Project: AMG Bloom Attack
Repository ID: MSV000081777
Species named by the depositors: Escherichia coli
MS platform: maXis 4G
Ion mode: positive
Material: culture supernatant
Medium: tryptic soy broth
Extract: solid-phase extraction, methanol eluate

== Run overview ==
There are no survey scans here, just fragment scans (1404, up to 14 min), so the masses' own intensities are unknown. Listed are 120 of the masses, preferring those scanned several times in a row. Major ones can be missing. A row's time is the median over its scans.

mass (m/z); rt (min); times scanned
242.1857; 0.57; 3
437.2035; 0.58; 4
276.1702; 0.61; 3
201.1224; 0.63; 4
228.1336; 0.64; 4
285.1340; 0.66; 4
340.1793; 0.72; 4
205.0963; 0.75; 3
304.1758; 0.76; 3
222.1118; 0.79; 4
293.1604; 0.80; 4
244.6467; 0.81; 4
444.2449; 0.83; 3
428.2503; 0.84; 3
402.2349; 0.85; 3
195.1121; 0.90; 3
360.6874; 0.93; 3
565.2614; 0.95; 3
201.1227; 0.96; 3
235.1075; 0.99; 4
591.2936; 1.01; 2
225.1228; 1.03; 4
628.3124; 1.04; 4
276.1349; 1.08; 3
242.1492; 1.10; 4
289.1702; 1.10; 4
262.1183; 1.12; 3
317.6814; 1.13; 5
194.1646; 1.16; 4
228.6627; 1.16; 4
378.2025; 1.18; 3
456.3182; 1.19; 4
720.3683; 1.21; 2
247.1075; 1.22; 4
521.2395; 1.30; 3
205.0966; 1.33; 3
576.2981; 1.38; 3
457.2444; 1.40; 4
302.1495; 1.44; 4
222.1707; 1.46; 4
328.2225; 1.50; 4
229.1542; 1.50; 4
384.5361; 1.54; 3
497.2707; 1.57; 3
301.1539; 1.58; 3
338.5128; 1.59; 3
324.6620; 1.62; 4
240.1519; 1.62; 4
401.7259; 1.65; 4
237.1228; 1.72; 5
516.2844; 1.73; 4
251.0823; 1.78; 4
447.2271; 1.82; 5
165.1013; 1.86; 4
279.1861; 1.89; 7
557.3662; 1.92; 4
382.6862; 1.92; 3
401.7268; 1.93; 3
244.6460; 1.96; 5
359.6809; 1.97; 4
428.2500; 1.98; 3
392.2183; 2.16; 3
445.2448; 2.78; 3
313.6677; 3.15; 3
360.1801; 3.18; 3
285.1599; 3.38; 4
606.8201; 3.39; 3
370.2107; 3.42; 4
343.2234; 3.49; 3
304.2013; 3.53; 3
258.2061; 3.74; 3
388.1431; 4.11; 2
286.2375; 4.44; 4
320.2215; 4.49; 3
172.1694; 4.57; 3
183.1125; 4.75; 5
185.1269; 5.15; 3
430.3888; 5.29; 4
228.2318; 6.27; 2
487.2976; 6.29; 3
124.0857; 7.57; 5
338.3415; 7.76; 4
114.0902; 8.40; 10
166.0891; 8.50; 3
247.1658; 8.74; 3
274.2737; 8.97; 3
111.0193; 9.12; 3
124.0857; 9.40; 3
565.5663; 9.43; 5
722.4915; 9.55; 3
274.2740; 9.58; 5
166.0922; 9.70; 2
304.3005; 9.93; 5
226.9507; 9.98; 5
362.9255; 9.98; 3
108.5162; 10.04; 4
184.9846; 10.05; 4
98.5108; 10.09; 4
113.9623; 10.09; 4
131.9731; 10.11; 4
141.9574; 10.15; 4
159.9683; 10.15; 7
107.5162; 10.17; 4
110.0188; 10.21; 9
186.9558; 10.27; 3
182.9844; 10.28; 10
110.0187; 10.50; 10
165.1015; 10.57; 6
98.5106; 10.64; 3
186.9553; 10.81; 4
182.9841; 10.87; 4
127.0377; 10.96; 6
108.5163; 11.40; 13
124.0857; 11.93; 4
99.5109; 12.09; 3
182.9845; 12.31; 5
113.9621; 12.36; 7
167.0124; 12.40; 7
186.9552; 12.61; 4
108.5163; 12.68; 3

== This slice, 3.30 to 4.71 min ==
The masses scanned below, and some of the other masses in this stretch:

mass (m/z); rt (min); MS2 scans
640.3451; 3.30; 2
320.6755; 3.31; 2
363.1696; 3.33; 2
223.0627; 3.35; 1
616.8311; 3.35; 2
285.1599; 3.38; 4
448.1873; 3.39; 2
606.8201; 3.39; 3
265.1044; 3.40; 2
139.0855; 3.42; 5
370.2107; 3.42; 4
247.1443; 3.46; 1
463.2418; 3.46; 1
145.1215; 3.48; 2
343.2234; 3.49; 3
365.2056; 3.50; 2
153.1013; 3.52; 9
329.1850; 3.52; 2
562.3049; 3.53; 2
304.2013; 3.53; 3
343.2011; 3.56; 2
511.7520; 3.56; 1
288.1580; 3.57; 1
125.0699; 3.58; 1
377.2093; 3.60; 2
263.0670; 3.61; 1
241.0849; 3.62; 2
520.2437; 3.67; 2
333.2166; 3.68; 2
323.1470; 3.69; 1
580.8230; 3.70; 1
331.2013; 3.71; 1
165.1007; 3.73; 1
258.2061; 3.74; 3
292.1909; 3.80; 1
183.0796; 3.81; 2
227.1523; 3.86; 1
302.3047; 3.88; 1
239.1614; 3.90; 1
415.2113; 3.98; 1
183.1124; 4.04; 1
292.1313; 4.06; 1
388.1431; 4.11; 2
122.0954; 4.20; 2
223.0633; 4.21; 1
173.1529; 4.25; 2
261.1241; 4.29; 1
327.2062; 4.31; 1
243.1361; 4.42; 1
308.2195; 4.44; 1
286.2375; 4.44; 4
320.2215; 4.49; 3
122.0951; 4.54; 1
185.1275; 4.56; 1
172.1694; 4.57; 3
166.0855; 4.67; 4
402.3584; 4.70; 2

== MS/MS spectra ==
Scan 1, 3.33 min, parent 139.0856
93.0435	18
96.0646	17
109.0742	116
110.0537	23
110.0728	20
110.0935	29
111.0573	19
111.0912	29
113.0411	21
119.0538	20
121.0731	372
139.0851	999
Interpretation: Mass differences fit CH2O to 109.0742. The ion is C7H11N2O+. This scan alone may not settle the call.

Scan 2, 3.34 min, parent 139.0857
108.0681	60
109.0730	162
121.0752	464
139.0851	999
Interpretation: C7H11N2O+; most likely C7H10N2O as [M+H]+. No structure assigned. (p = 0.93).
Structure candidates for C7H10N2O [M+H]+, most likely first:
- 2-(3-methylpyrazin-2-yl)ethanol, Cc1nccnc1CCO 0.23
- 2-(6-methylpyrazin-2-yl)ethanol, Cc1cncc(CCO)n1 0.21
- 2-(5-methylpyrazin-2-yl)ethanol, Cc1cnc(CCO)cn1 0.05
- 3-(2-methyl-1H-imidazol-5-yl)prop-2-en-1-ol, Cc1ncc(C=CCO)[nH]1 0.03
- something else 0.48

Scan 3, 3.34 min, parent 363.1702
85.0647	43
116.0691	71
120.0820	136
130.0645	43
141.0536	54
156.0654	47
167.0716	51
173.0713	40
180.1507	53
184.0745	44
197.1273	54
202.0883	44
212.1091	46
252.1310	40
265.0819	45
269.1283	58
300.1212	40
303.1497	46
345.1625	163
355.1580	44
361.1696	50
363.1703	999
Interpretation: Mass differences fit C2H4O2 to 303.1497. Ion formula probably C22H23N2O3+. (p = 0.59).
Structure candidates for C22H22N2O3 [M+H]+, most likely first:
- NC(=O)c1cccc(Cn2c3c(c4cccc(C(=O)O)c42)CCCCC3)c1 0.19
- something else 0.81

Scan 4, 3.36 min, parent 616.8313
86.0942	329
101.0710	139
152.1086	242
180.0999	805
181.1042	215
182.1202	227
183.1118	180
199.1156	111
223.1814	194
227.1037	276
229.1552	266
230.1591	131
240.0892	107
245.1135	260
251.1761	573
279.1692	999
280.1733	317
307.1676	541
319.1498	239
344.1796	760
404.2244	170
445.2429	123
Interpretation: Small ions: 101.0710 C4H9N2O+. Formula: undetermined. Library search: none.

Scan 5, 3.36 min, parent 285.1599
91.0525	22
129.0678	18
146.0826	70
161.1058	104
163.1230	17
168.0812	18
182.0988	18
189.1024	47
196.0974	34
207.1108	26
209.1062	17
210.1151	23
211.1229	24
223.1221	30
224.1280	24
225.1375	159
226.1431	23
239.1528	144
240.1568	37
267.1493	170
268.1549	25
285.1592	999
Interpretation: C17H21N2O2+; most likely C17H20N2O2 as [M+H]+. No structure assigned. (p = 0.97)

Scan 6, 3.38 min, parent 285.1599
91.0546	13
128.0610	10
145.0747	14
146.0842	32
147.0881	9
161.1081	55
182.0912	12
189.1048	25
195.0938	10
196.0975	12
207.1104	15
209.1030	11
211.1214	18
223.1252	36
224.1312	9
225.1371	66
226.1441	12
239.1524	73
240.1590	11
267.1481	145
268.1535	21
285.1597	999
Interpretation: C17H21N2O2+; most likely C17H20N2O2 as [M+H]+. No structure assigned. (p = 0.98)

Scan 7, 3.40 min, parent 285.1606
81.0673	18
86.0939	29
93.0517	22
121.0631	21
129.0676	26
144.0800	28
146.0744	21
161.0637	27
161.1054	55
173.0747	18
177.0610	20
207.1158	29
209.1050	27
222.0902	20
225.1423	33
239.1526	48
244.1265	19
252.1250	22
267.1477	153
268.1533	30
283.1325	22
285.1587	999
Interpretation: C17H21N2O2+; most likely C17H20N2O2 as [M+H]+. No structure assigned. (p = 0.90)

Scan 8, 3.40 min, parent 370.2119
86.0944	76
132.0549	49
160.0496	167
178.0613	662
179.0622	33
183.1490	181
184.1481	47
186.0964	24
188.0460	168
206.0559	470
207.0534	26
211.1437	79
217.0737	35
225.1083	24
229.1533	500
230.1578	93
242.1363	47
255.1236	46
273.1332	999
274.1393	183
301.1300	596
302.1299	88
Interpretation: Ion formula probably C21H28N3O3+. Another ion of the same compound would help confirm this. (p = 0.61)

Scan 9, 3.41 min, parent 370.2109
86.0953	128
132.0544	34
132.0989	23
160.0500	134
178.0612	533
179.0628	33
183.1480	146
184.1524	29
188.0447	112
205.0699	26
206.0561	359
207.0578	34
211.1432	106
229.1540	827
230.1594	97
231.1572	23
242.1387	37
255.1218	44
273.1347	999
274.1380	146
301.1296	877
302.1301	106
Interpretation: Ion formula probably C21H28N3O3+. Another ion of the same compound would help confirm this. (p = 0.56)

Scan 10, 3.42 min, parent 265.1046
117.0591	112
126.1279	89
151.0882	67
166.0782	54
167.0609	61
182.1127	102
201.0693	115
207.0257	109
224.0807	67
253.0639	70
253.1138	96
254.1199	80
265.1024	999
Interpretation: Ion formula probably C12H18NaO5+. Another ion of the same compound would help confirm this.

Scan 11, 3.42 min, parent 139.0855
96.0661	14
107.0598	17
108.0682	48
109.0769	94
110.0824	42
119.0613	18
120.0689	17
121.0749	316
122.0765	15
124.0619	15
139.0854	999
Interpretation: C7H11N2O+; most likely C7H10N2O as [M+H]+. No structure assigned. (p = 0.92).
Structure candidates for C7H10N2O [M+H]+, most likely first:
- 2-(3-methylpyrazin-2-yl)ethanol, Cc1nccnc1CCO 0.23
- 2-(6-methylpyrazin-2-yl)ethanol, Cc1cncc(CCO)n1 0.21
- 2-(5-methylpyrazin-2-yl)ethanol, Cc1cnc(CCO)cn1 0.05
- 3-(2-methyl-1H-imidazol-5-yl)prop-2-en-1-ol, Cc1ncc(C=CCO)[nH]1 0.03
- something else 0.48

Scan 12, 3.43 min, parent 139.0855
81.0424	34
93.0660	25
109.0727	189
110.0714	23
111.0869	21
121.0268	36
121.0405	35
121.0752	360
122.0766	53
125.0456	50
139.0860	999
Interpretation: Mass differences fit H2O to 121.0752. C7H11N2O+; most likely C7H10N2O as [M+H]+. No structure assigned. This scan alone may not settle the call. (p = 0.88)

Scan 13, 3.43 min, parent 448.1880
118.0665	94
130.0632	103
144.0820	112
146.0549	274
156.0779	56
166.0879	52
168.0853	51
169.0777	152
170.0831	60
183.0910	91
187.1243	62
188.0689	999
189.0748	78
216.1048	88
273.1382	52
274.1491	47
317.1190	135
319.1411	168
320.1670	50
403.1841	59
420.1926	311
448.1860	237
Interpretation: Mass differences fit CO to 420.1926. Ion formula probably C25H26N3O5+. This scan alone may not settle the call. (p = 0.81)

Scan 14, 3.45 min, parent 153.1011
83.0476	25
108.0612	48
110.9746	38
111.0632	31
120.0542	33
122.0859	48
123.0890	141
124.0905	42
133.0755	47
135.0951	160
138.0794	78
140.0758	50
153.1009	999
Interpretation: The ion is C8H13N2O+. This scan alone may not settle the call.

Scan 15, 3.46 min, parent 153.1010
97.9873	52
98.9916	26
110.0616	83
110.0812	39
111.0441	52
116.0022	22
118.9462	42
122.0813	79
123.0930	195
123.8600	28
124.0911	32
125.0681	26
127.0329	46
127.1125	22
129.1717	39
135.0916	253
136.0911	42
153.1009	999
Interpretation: Mass differences fit C2H4 to 125.0681. The ion is C8H13N2O+. This scan alone may not settle the call.

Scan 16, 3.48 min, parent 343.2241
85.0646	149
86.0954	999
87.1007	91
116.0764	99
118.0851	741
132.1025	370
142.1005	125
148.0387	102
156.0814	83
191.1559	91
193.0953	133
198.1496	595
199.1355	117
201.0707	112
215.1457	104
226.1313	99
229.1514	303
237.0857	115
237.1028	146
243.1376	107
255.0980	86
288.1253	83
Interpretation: Ion formula probably C17H31N2O5+. (p = 0.85) Class: Carboxylic acids and derivatives. This scan alone may not settle the call.

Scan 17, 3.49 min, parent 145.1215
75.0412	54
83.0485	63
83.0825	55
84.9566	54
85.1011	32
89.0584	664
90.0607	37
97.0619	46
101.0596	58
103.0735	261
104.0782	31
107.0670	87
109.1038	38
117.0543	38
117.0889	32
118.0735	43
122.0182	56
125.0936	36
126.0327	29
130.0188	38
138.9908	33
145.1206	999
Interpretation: Mass differences fit C3H6 to 103.0735, C4H8 to 89.0584. C8H17O2+; most likely C8H16O2 as [M+H]+. No structure assigned. This scan alone may not settle the call. (p = 0.87).
Structure candidates for C8H16O2 [M+H]+, most likely first:
- octanoate, CCCCCCCC(=O)O 0.29
- Methyl heptanoate, CCCCCCC(=O)OC 0.18
- Hexyl acetate, CCCCCCOC(C)=O 0.11
- something else 0.42

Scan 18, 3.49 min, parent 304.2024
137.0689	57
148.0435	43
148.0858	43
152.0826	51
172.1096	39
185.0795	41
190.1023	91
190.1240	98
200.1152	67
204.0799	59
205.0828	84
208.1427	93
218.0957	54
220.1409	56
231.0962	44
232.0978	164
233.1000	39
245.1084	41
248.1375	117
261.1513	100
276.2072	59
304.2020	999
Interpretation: Mass differences fit CO to 276.2072, C4H8 to 248.1375. Ion formula probably C17H26N3O2+. This scan alone may not settle the call.

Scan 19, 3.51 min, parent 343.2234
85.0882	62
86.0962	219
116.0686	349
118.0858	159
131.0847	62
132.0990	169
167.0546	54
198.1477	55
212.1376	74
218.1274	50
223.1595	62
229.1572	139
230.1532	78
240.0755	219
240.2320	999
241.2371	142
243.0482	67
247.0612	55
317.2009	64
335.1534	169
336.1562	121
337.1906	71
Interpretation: C17H31N2O5+; most likely C17H30N2O5 as [M+H]+. No structure assigned. This scan alone may not settle the call. (p = 0.70)

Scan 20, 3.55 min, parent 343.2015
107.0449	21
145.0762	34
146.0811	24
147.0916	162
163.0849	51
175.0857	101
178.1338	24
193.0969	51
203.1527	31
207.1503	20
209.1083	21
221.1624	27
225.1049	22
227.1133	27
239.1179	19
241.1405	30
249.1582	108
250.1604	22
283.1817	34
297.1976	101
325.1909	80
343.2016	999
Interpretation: C20H27N2O3+; most likely C20H26N2O3 as [M+H]+. No structure assigned. (p = 0.82).
Structure candidates for C20H26N2O3 [M+H]+, most likely first:
- CC(C)(C)n1nc(COc2ccccc2)c2c1CCCC2CC(=O)O 0.18
- something else 0.82

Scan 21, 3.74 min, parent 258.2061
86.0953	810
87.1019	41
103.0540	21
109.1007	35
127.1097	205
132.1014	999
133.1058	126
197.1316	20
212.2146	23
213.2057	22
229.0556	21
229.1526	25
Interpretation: C14H28NO3+; most likely C14H27NO3 as [M+H]+. No structure assigned. (p = 0.98). Class: Carboxylic acids and derivatives.
Structure candidates for C14H27NO3 [M+H]+, most likely first:
- Leu-C8:0, CCCCCCCC(=O)NC(CC(C)C)C(=O)O 0.14
- 3-methyl-2-(octanoylamino)pentanoic acid, CCCCCCCC(=O)NC(C(=O)O)C(C)CC (in silico) 0.06
- something else 0.80

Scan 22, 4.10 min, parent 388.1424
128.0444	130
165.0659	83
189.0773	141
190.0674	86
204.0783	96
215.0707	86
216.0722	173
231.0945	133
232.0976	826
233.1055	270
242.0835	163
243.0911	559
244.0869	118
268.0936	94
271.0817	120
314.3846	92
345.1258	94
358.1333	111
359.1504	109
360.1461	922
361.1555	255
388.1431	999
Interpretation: Mass differences fit CO to 360.1461, CH2O to 358.1333, C6H10O4 to 242.0835. Formula: undetermined. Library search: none.

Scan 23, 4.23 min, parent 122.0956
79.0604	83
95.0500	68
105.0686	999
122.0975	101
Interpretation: The ion is C8H12N+. (p = 0.95)

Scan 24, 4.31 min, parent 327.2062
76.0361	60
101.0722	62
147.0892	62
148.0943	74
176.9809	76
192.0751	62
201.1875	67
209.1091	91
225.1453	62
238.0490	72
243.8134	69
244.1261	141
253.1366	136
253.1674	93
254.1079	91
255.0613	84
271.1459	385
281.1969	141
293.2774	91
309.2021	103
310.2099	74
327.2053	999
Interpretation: Ion formula probably C20H27N2O2+.

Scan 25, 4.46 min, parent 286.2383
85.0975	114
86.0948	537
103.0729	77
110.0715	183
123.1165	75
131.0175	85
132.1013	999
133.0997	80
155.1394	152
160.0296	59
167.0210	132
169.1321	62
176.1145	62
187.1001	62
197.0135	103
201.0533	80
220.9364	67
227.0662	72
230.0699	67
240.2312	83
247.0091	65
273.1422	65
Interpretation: C16H32NO3+; most likely C16H31NO3 as [M+H]+. No structure assigned. (p = 0.91). Class: Carboxylic acids and derivatives.
Structure candidates for C16H31NO3 [M+H]+, most likely first:
- Leu-C10:0, CCCCCCCCCC(=O)NC(CC(C)C)C(=O)O 0.18
- 2-(decanoylamino)-3-methylpentanoic acid, CCCCCCCCCC(=O)NC(C(=O)O)C(C)CC (in silico) 0.04
- something else 0.78

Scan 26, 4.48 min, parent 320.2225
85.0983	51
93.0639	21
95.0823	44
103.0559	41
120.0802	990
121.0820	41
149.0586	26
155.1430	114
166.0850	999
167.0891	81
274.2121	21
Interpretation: [M+H]+, C19H29NO3, CCCCCCCCCC(=O)NC(Cc1ccccc1)C(=O)O, Phe-C10:0 [level 2]

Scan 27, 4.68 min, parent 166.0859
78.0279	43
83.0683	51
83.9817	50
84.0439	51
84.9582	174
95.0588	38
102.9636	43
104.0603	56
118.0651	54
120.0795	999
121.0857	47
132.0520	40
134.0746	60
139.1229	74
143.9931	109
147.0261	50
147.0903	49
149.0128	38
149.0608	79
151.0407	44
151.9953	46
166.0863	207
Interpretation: C9H12NO2+; most likely C9H11NO2 as [M+H]+. No structure assigned. (p = 0.96).
Structure candidates, most likely first:
- Cinnamic acid, O=C(O)C=Cc1ccccc1 as [M+NH4]+ 0.09
- Phenylalanine, NC(Cc1ccccc1)C(=O)O as [M+H]+ 0.04
- something else 0.87

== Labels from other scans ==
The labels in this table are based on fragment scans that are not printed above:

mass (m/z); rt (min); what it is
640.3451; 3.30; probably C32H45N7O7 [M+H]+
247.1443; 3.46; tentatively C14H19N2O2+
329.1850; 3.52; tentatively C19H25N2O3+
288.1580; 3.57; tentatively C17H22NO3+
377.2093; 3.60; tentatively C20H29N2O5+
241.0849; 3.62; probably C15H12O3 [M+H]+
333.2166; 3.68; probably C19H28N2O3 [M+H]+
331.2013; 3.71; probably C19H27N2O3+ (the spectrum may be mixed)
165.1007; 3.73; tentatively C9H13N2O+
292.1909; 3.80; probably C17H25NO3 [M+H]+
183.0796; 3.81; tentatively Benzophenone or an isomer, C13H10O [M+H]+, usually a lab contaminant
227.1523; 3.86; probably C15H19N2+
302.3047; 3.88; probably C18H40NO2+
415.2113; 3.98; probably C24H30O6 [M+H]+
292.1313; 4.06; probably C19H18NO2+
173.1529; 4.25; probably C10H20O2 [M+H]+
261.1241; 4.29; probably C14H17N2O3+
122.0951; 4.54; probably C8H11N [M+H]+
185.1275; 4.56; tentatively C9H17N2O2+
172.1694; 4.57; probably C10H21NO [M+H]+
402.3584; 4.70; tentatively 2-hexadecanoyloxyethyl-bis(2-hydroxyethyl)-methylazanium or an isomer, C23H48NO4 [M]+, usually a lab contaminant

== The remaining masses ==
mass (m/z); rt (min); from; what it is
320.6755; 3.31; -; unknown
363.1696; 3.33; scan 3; tentatively C22H23N2O3+
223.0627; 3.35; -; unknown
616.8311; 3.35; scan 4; unknown
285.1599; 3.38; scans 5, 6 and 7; probably C17H20N2O2 [M+H]+
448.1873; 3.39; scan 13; tentatively C25H26N3O5+
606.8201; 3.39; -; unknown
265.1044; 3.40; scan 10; tentatively C12H18NaO5+
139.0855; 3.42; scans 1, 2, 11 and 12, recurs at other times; probably C7H10N2O [M+H]+ (perhaps background, or a peak's tail)
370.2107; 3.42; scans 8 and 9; tentatively C21H28N3O3+
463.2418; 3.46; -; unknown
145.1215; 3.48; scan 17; probably C8H16O2 [M+H]+
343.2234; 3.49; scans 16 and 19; probably C17H30N2O5 [M+H]+
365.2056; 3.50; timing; probably [M+Na]+ of the molecule that gives 343.2234 (C17H30N2O5)
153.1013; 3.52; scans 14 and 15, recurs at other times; probably C8H13N2O+ (perhaps background, or a peak's tail)
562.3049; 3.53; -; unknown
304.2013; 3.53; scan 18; tentatively C17H26N3O2+
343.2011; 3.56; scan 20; probably C20H26N2O3 [M+H]+
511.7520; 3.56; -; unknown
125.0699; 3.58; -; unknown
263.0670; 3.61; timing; probably [M+Na]+ of the molecule that gives 241.0849 (C15H12O3)
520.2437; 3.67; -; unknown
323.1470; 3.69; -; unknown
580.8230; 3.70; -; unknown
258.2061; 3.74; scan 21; probably C14H27NO3 [M+H]+
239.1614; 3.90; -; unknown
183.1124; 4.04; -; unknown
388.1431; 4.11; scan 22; unknown
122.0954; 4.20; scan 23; C8H12N+
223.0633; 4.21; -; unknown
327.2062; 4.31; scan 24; tentatively C20H27N2O2+
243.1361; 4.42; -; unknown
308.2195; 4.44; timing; probably [M+Na]+ of the molecule that gives 286.2375 (C16H31NO3)
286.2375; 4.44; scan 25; probably C16H31NO3 [M+H]+
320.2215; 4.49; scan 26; putatively Phe-C10:0, C19H29NO3 [M+H]+
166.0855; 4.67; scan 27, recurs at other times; probably C9H11NO2 [M+H]+ (perhaps background, or a peak's tail)

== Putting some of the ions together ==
- At 3.49 min, 2 masses probably come from one molecule, C17H30N2O5: 343.2234 [M+H]+ and 365.2056 [M+Na]+.
- At 3.62 min, 2 masses probably come from one molecule, C15H12O3: 241.0849 [M+H]+ and 263.0670 [M+Na]+.
- At 4.44 min, 2 masses probably come from one molecule, C16H31NO3: 286.2375 [M+H]+ and 308.2195 [M+Na]+.